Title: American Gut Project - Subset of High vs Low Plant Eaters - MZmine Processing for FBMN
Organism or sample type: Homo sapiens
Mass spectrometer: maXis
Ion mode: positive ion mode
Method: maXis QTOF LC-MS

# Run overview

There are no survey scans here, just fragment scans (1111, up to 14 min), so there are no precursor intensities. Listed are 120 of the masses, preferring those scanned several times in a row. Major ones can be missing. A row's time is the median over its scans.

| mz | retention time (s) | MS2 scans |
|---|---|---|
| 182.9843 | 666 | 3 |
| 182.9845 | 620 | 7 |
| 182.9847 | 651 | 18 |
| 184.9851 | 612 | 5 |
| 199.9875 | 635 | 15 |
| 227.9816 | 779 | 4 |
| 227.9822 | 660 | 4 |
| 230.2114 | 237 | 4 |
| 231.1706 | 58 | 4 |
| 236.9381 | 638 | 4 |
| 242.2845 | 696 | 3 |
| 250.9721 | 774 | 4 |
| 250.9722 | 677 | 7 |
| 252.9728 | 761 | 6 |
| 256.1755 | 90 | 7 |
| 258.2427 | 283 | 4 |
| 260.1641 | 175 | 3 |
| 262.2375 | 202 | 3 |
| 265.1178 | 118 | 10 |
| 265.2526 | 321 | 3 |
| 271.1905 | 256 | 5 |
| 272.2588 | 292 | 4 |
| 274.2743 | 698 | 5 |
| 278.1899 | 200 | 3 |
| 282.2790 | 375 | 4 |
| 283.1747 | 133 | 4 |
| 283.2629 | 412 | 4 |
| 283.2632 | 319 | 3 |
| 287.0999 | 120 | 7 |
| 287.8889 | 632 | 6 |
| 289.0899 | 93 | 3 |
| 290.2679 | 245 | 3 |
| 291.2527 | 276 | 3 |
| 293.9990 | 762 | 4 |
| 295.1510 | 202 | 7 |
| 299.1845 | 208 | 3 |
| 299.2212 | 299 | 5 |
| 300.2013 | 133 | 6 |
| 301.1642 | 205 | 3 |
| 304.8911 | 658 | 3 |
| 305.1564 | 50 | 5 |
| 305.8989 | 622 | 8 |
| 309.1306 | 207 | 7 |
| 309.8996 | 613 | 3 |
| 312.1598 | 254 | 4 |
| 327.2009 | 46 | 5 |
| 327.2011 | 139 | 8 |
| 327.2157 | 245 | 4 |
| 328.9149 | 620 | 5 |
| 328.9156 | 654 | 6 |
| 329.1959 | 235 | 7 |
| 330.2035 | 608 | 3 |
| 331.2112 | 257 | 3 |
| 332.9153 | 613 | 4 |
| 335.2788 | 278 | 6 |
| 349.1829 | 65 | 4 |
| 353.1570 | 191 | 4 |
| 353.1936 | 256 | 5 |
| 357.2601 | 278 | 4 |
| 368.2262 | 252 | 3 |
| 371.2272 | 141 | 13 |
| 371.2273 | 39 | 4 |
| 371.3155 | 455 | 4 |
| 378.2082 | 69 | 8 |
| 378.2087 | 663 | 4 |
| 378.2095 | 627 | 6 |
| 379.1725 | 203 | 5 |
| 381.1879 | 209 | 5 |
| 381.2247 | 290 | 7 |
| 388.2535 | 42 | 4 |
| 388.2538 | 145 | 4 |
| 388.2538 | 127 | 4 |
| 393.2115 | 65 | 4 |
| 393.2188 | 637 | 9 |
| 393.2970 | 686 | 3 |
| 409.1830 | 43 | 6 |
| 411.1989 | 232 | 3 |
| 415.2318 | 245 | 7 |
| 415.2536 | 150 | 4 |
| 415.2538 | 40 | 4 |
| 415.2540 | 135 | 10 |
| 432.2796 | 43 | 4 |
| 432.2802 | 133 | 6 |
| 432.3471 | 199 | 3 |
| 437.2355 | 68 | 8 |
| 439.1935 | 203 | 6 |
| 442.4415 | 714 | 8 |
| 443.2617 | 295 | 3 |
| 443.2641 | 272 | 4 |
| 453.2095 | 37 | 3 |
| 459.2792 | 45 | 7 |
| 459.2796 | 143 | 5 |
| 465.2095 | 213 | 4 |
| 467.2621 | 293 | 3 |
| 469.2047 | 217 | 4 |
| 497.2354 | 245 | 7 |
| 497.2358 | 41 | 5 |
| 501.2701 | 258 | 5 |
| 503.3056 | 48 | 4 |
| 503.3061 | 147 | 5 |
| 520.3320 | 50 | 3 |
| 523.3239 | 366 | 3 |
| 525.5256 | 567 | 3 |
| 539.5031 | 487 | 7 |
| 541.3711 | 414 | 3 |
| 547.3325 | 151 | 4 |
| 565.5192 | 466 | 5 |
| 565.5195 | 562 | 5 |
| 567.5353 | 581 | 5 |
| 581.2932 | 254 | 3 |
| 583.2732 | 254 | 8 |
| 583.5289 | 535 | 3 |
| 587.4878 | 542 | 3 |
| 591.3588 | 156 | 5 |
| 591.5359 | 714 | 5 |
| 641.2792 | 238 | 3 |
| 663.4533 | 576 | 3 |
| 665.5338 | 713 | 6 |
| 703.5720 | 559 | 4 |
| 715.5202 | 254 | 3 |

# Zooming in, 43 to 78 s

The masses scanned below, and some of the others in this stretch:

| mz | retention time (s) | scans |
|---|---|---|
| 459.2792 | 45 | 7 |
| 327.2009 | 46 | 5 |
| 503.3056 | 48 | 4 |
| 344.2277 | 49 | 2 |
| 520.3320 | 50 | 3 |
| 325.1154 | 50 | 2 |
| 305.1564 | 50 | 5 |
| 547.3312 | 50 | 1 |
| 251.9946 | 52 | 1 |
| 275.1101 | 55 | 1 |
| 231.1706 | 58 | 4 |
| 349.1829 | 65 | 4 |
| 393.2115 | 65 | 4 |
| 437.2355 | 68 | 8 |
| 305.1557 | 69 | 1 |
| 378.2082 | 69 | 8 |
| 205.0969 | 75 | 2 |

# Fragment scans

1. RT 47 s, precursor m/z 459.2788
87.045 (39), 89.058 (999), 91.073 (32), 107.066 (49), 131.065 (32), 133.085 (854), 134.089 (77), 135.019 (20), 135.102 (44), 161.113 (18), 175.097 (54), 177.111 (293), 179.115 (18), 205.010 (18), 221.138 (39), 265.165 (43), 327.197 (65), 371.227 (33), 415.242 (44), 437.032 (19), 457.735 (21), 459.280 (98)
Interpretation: [M+H]+ of C20H42O11, probably decaethylene glycol, OCCOCCOCCOCCOCCOCCOCCOCCOCCOCCO. This scan alone may not settle the call. Confidence 0.77.
Chance of each structure for C20H42O11 [M+H]+:
decaethylene glycol, OCCOCCOCCOCCOCCOCCOCCOCCOCCOCCO: 0.77
not listed: 0.23

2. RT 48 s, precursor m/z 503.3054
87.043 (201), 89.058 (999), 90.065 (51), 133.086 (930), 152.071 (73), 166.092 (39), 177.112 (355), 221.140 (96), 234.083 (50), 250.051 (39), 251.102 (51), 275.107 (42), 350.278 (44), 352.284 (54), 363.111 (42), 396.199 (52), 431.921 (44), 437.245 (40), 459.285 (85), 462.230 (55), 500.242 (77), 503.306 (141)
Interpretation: [M+H]+ of C22H46O12, probably undecaethylene glycol, OCCOCCOCCOCCOCCOCCOCCOCCOCCOCCOCCO. This scan alone may not settle the call. Confidence 0.78.
Chance of each structure for C22H46O12 [M+H]+:
undecaethylene glycol, OCCOCCOCCOCCOCCOCCOCCOCCOCCOCCOCCO: 0.78
not listed: 0.22

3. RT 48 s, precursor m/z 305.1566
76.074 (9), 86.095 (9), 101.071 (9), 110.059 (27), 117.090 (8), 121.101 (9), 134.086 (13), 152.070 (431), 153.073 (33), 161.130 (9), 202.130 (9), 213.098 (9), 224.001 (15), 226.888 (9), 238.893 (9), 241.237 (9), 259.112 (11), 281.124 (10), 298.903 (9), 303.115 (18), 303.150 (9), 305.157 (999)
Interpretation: Tentative composition C12H26NaO7+. This ion alone may not settle the call.

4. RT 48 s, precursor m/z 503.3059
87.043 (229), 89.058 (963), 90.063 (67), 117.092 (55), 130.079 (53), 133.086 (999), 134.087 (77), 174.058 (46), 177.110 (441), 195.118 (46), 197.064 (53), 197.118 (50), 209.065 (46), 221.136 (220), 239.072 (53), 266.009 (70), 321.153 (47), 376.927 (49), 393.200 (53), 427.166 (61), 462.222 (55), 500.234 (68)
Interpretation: [M+H]+ of C22H46O12, probably undecaethylene glycol, OCCOCCOCCOCCOCCOCCOCCOCCOCCOCCOCCO. This scan alone may not settle the call. Confidence 0.79.
Chance of each structure for C22H46O12 [M+H]+:
undecaethylene glycol, OCCOCCOCCOCCOCCOCCOCCOCCOCCOCCOCCO: 0.79
not listed: 0.21

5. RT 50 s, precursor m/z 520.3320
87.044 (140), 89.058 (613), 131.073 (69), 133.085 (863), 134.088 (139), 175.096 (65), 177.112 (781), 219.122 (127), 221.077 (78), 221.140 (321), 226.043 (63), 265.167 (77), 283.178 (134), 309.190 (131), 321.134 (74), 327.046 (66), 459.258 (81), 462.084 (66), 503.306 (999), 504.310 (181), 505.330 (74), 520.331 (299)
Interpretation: Elutes with scan 2, and together they fit one molecule, C22H46O12, as [M+H]+ there and [M+NH4]+ here. So this ion is probably C22H50NO12+.

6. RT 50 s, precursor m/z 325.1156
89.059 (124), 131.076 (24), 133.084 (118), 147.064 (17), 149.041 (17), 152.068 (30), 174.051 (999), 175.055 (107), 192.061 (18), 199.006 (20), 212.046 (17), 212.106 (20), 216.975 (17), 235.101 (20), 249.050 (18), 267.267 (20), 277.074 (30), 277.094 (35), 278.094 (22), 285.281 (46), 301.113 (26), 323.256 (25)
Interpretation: Tentative composition C16H18N2NaO4+. Confidence 0.58.

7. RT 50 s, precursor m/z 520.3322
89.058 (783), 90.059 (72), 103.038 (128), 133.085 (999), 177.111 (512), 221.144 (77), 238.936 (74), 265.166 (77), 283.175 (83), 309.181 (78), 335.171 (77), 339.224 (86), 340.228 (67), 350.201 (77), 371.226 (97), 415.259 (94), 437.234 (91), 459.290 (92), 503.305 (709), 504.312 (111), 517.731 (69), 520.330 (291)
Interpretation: Comes out with scan 2, and together they fit one molecule, C22H46O12, as [M+H]+ there and [M+NH4]+ here. Fragment formulas: 177.111 C8H17O4+, 133.085 C6H13O3+, 103.038 C4H7O3+. [M+NH4]+ of C22H46O12, probably undecaethylene glycol, OCCOCCOCCOCCOCCOCCOCCOCCOCCOCCOCCO. Confidence 0.83. Likely class: Organooxygen compounds.
Chance of each structure for C22H46O12 [M+NH4]+:
undecaethylene glycol, OCCOCCOCCOCCOCCOCCOCCOCCOCCOCCOCCO: 0.83
not listed: 0.17

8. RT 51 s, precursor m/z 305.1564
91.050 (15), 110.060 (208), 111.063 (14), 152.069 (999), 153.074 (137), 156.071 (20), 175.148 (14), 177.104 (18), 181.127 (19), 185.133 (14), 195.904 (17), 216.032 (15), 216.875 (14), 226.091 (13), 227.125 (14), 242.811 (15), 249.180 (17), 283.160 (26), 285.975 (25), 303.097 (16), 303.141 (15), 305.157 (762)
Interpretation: By mass alone: 152.069 C8H10NO2+, 110.060 C6H8NO+.

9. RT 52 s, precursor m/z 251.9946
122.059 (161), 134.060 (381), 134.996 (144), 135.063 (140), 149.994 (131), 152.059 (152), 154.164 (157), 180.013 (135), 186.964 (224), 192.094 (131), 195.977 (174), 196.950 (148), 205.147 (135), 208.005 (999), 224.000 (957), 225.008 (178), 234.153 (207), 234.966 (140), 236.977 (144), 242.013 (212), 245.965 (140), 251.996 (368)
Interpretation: Losses from the precursor: NH3 to 234.966, CO to 224.000.

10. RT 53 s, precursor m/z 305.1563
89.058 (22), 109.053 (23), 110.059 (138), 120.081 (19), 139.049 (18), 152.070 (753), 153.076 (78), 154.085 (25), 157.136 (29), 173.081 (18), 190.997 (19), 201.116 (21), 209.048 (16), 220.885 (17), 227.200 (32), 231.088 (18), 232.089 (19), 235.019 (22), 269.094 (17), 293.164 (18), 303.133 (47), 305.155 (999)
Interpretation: By mass alone: 152.070 C8H10NO2+.

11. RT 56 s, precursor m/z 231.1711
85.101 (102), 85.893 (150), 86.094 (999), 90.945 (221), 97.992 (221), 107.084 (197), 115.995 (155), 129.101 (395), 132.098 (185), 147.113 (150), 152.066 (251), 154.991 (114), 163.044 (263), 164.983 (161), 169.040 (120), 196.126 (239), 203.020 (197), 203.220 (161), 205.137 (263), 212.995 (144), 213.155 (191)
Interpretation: Tentative composition C11H23N2O3+. This scan alone may not settle the call.

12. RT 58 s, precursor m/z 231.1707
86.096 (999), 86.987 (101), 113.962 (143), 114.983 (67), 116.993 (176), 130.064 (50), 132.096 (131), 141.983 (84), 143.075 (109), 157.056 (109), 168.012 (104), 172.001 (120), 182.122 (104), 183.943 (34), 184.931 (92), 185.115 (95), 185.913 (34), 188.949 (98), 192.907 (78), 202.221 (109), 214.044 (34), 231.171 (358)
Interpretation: Ion formula C11H23N2O3+; adduct and structure open. This scan alone may not settle the call.

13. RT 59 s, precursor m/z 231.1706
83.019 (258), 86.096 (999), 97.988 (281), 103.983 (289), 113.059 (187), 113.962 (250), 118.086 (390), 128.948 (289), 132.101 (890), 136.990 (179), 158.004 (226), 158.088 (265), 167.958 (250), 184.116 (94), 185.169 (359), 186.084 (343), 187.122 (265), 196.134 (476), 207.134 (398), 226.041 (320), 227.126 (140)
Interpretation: Losses from the precursor: H2O + NH3 to 196.134. Fragments: 132.101 C6H14NO2+, 118.086 C5H12NO2+, 113.059 C6H9O2+, 86.096 C5H12N+. Ion formula C11H23N2O3+; adduct and structure open.

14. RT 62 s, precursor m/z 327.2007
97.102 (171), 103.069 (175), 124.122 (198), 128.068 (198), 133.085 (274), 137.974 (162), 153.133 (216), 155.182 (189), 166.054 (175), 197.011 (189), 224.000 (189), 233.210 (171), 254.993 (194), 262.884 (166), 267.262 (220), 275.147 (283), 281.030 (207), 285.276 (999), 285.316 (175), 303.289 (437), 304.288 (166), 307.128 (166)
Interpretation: Tentative composition C14H31O8+. This scan alone may not settle the call. Some main peaks are unassigned, so the spectrum may be mixed.

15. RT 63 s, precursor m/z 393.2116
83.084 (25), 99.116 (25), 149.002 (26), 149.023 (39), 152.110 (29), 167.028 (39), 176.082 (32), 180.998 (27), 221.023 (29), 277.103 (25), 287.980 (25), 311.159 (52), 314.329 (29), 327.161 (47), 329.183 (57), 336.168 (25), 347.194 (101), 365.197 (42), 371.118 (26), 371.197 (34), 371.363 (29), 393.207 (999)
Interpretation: By mass alone: 99.116 C7H15+.

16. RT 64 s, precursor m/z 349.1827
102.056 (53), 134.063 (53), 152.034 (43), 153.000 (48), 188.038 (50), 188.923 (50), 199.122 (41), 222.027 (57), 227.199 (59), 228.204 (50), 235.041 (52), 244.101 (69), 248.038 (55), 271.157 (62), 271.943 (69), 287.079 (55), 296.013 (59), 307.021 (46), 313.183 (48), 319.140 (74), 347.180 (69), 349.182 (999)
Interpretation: Tentative composition C14H30NaO8+. This ion alone may not settle the call.

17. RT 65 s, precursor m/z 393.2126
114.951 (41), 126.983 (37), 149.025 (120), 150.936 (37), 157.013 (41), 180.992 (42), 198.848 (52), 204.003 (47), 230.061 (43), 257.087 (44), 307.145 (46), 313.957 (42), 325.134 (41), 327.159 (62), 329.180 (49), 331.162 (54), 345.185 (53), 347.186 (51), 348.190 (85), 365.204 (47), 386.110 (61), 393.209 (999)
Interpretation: Losses from the precursor: CH3NO to 348.190.

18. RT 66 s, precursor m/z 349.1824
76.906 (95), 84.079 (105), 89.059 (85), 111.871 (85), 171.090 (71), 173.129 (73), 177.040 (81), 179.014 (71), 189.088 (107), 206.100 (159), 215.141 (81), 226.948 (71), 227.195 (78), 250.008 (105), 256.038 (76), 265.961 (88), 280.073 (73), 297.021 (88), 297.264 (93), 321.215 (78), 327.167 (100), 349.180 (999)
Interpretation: By mass alone: 89.059 C4H9O2+.

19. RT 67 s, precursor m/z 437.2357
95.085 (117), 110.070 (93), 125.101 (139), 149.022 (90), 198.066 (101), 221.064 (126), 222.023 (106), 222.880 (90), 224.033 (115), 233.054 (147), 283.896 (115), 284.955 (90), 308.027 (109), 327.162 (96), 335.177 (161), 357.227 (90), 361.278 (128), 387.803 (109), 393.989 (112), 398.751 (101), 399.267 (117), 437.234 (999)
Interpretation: Tentative composition C18H38NaO10+. This ion alone may not settle the call.

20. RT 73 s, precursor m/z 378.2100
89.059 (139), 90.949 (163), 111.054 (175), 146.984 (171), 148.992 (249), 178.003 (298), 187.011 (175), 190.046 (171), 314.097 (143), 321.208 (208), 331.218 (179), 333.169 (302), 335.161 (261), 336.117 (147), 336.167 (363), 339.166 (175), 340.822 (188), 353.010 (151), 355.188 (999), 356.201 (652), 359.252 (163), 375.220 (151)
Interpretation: By mass alone: 111.054 C5H7N2O+, 89.059 C4H9O2+.

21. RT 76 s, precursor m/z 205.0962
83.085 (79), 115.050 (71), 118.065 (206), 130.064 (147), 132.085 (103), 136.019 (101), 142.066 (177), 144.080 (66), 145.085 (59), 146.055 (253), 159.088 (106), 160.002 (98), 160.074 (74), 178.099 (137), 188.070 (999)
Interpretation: Losses from the precursor: C2H5NO2 to 130.064. Fragment formulas: 188.070 C11H10NO2+, 160.074 C10H10NO+, 130.064 C9H8N+, 118.065 C8H8N+. [M+H]+ of C11H12N2O2, probably Tryptophan, NC(Cc1c[nH]c2ccccc12)C(=O)O. Confidence 0.79.
Chance of each structure for C11H12N2O2 [M+H]+:
Tryptophan, NC(Cc1c[nH]c2ccccc12)C(=O)O: 0.79
not listed: 0.21

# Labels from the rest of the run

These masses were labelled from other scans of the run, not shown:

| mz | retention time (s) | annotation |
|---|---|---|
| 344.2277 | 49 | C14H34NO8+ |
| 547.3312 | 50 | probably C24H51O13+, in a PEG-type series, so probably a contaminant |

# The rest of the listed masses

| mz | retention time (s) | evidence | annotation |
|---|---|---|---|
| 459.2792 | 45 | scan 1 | likely decaethylene glycol, C20H42O11 [M+H]+, usually a lab contaminant |
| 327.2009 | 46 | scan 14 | tentatively C14H31O8+ (the spectrum may be mixed), in a PEG-type series, so probably a contaminant |
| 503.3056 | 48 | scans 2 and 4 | likely undecaethylene glycol, C22H46O12 [M+H]+, usually a lab contaminant |
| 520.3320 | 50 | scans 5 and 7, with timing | probably [M+NH4]+ of the molecule that gives 503.3056 (likely undecaethylene glycol), usually a lab contaminant |
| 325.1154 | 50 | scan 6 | tentatively C16H18N2NaO4+ |
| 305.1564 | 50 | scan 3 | tentatively C12H26NaO7+ |
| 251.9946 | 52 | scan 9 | unassigned |
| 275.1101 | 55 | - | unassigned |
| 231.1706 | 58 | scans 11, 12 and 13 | tentatively C11H23N2O3+ |
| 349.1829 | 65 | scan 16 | tentatively C14H30NaO8+ |
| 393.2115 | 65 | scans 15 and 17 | unassigned |
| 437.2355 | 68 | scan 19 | tentatively C18H38NaO10+ |
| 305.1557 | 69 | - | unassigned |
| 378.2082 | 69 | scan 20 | unassigned |
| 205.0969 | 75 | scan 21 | likely Tryptophan, C11H12N2O2 [M+H]+ |

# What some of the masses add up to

- At 48 s, 2 masses probably come from one molecule, likely undecaethylene glycol (C22H46O12), usually a lab contaminant: 503.3056 [M+H]+ and 520.3320 [M+NH4]+.